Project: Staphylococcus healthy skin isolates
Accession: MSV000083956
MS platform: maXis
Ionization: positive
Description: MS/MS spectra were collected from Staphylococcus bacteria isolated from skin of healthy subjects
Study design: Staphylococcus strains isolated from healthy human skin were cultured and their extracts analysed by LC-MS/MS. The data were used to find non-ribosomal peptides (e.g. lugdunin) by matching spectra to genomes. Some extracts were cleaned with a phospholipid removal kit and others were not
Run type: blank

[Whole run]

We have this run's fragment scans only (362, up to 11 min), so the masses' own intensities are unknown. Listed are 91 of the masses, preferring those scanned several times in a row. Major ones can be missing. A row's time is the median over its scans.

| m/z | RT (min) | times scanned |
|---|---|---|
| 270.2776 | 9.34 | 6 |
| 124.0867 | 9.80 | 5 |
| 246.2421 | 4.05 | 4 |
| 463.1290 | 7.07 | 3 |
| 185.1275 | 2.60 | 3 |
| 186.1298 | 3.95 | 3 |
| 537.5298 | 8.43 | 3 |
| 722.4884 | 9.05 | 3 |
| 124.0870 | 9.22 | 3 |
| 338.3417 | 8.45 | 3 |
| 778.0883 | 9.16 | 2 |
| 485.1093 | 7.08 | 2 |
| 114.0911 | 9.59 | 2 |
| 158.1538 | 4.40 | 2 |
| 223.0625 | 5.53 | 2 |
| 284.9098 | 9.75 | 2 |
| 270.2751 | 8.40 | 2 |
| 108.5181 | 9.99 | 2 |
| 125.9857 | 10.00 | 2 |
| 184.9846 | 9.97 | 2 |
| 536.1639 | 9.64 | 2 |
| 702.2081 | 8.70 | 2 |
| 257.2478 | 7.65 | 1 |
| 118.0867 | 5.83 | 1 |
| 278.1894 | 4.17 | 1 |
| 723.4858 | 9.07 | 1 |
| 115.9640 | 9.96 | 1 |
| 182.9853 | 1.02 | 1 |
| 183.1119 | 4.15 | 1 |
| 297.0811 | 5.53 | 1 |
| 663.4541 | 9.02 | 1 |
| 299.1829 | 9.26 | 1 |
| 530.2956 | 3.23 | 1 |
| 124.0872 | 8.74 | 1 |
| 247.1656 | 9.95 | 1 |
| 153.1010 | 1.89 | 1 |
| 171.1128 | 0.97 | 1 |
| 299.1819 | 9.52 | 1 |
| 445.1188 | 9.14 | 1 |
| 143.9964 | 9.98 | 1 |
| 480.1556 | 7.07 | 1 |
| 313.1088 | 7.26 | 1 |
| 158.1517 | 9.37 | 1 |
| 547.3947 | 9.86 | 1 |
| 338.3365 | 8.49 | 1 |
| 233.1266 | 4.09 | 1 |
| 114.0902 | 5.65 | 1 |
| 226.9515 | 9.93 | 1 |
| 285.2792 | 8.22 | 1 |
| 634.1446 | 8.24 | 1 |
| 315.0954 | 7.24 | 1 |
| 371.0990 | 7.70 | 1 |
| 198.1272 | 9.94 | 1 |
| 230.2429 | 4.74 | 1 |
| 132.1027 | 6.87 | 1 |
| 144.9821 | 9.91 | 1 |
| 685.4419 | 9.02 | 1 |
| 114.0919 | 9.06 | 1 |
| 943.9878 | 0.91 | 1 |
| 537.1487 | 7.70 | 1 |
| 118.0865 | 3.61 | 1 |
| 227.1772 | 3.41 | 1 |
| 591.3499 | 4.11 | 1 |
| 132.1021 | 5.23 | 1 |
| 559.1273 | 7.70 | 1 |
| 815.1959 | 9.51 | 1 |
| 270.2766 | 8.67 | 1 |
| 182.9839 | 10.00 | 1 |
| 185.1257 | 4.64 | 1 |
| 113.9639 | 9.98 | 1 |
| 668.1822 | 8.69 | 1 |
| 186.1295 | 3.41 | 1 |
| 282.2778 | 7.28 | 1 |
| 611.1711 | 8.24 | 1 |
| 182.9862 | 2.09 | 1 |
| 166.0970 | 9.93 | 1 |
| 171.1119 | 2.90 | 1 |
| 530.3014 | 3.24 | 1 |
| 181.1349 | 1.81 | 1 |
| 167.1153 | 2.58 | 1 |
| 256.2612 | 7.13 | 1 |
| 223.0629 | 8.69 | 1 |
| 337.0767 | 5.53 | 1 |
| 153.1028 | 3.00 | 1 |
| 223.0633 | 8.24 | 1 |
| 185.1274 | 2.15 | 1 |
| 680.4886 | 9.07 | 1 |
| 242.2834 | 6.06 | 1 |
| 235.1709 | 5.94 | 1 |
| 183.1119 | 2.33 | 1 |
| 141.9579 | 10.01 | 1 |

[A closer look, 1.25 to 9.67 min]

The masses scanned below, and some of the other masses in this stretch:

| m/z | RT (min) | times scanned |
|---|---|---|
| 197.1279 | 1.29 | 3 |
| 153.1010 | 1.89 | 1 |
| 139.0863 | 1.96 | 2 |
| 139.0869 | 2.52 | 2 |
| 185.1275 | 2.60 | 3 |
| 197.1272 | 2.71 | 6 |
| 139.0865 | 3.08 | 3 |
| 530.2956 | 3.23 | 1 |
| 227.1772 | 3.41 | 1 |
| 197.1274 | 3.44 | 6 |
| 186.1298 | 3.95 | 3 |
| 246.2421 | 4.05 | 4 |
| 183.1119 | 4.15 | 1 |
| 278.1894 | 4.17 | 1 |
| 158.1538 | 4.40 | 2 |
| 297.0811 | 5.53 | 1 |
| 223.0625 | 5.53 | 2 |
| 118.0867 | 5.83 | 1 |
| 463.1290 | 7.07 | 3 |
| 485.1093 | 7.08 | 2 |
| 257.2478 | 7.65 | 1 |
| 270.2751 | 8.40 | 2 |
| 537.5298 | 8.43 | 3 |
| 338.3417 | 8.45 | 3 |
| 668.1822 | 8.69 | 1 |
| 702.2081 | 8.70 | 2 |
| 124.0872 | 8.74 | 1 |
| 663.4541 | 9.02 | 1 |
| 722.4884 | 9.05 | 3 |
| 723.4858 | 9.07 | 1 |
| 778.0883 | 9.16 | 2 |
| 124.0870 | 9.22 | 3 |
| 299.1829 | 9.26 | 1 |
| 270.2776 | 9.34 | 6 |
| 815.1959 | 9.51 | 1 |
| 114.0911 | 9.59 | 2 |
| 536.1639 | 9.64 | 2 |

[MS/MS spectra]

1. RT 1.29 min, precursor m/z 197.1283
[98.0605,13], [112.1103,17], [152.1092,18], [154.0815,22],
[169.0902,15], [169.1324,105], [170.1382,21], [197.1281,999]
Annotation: Best ion formula, uncertain: C10H17N2O2+.
Fragment ions: 98.0605 = C5H8NO+ (loss of C5H9NO); 112.1103 = C7H14N+ (loss of C3H3NO2); 169.1324 = C9H17N2O+ (loss of CO); 197.1281 = C10H17N2O2+ (precursor)
Candidates for C10H16N2O2 [M+H]+, with the chance of each: 0.12 6-ethyl-1-(1-methylcyclopropyl)piperazine-2,5-dione, CCC1C(=O)NCC(=O)N1C1(C)CC1; 0.04 11-methyl-1,4-diazaspiro[5.5]undecane-2,5-dione, CC1CCCCC12NC(=O)CNC2=O; 0.84 something else

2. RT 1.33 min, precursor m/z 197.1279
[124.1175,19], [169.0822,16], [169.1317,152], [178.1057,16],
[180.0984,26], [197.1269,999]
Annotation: C10H17N2O2+; most likely C10H16N2O2 as [M+H]+. No structure assigned.
Fragment ions: 169.1317 = C9H17N2O+ (loss of CO); 197.1269 = C10H17N2O2+ (precursor)

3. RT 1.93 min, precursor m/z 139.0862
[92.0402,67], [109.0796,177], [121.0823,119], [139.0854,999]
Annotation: Best ion formula, uncertain: C7H11N2O+.

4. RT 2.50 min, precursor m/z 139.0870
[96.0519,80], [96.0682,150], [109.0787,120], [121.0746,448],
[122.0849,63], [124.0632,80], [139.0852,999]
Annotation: C7H11N2O+; most likely C7H10N2O as [M+H]+. No structure assigned.
Fragment ions: 121.0746 = C7H9N2+ (loss of H2O); 139.0852 = C7H11N2O+ (precursor)
Candidates for C7H10N2O [M+H]+, with the chance of each: 0.25 2-(3-methylpyrazin-2-yl)ethanol, Cc1nccnc1CCO; 0.21 2-(6-methylpyrazin-2-yl)ethanol, Cc1cncc(CCO)n1; 0.05 2-(5-methylpyrazin-2-yl)ethanol, Cc1cnc(CCO)cn1; 0.03 3-(2-methyl-1H-imidazol-5-yl)prop-2-en-1-ol, Cc1ncc(C=CCO)[nH]1; 0.46 something else

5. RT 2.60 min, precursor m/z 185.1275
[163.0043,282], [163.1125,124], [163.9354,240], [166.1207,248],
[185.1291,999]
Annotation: Best ion formula, uncertain: C9H17N2O2+.

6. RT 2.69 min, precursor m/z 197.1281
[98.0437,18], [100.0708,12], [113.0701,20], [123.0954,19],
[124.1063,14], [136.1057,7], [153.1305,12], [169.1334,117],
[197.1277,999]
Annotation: Best ion formula, uncertain: C10H17N2O2+.
Fragment ions: 113.0701 = C5H9N2O+ (loss of C5H8O); 169.1334 = C9H17N2O+ (loss of CO); 197.1277 = C10H17N2O2+ (precursor)

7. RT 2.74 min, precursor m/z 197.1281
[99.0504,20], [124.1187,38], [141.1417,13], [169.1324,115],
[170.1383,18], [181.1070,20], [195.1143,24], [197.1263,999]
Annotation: Best ion formula, uncertain: C10H17N2O2+.

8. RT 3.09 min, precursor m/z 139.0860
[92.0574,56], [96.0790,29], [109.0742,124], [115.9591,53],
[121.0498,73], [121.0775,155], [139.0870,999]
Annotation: Ion formula C7H11N2O+; adduct and structure open.
Fragment ions: 96.0790 = C6H10N+ (loss of HNCO); 109.0742 = C6H9N2+ (loss of CH2O); 121.0775 = C7H9N2+ (loss of H2O); 139.0870 = C7H11N2O+ (precursor)

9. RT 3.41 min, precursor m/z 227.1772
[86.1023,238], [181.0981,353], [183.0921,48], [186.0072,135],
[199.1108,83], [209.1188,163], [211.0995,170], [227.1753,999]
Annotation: Best ion formula, uncertain: C12H23N2O2+. This scan alone may not settle the call.

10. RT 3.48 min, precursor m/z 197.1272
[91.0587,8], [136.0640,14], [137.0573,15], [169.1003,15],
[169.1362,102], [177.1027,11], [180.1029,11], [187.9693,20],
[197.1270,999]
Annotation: Best ion formula, uncertain: C10H17N2O2+. This scan alone may not settle the call.

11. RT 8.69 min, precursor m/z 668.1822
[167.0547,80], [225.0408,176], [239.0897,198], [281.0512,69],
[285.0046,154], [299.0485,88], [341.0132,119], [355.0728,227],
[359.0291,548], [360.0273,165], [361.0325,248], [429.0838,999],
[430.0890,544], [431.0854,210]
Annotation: Tentative formulas, best first: C29H34NO17+ 0.42. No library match.

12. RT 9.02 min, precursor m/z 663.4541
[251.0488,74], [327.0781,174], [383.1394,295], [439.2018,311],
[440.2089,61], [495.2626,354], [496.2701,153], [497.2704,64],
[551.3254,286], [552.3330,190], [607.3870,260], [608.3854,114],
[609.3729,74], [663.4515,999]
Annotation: [M+H]+ of C42H63O4P. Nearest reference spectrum Tris(2,4-di-tert-butylphenyl)phosphate, CC(C)(C)c1ccc(OP(=O)(Oc2ccc(C(C)(C)C)cc2C(C)(C)C)Oc2ccc(C(C)(C)C)cc2C(C)(C)C)c(C(C)(C)C)c1; the fit is partial, so an isomer is as likely.
Fragment ions: 383.1394 = C22H24O4P+; 439.2018 = C26H32O4P+; 495.2626 = C30H40O4P+; 551.3254 = C34H48O4P+; 607.3870 = C38H56O4P+ (loss of C4H8); 663.4515 = C42H64O4P+ (precursor)

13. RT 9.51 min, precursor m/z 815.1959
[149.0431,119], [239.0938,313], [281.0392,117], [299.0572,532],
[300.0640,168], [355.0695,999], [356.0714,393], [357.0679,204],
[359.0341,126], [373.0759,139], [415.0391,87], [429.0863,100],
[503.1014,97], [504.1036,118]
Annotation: Likely siloxane background ion.

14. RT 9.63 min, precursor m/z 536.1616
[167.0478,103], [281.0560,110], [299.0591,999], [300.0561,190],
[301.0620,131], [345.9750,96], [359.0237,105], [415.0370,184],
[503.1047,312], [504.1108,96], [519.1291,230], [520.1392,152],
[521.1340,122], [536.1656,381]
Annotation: Likely siloxane background ion.

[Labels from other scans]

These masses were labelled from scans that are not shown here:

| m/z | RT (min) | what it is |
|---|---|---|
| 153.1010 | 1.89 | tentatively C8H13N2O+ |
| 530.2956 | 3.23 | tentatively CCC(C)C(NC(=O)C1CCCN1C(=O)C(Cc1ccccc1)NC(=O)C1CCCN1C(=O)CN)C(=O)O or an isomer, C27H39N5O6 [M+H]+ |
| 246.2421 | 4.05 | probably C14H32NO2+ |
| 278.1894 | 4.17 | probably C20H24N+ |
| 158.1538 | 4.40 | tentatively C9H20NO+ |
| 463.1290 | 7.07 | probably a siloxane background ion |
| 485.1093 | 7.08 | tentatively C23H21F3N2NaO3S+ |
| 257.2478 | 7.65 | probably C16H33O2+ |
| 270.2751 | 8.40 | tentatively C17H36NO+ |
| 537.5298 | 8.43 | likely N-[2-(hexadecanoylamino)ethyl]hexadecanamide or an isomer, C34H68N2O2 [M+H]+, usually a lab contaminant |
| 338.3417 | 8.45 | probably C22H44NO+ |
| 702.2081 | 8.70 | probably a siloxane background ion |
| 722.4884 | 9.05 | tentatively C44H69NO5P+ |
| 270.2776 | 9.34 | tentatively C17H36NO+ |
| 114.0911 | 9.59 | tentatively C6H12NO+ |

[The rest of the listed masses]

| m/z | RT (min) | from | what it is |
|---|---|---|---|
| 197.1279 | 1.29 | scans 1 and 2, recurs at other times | probably C10H16N2O2 [M+H]+ (perhaps background, or a peak's tail) |
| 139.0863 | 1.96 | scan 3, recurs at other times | tentatively C7H11N2O+ (perhaps background, or a peak's tail) |
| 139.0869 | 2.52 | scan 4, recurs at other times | probably C7H10N2O [M+H]+ (perhaps background, or a peak's tail) |
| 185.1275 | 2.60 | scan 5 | tentatively C9H17N2O2+ |
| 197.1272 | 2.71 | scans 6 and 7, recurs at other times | tentatively C10H17N2O2+ (perhaps background, or a peak's tail) |
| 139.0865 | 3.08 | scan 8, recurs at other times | C7H11N2O+ (perhaps background, or a peak's tail) |
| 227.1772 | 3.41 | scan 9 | tentatively C12H23N2O2+ |
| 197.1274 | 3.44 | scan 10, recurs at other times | tentatively C10H17N2O2+ (perhaps background, or a peak's tail) |
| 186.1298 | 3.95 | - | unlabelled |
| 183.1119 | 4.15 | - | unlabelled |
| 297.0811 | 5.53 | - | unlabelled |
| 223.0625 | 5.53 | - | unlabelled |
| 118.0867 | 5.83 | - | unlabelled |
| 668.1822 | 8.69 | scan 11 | unlabelled |
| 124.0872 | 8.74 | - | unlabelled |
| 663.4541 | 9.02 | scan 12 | tentatively Tris(2,4-di-tert-butylphenyl)phosphate or an isomer, C42H63O4P [M+H]+, usually a lab contaminant |
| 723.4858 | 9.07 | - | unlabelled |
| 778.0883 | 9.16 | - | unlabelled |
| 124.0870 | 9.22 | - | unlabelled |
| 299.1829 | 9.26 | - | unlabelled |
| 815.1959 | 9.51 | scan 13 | probably a siloxane background ion |
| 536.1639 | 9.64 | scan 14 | probably a siloxane background ion |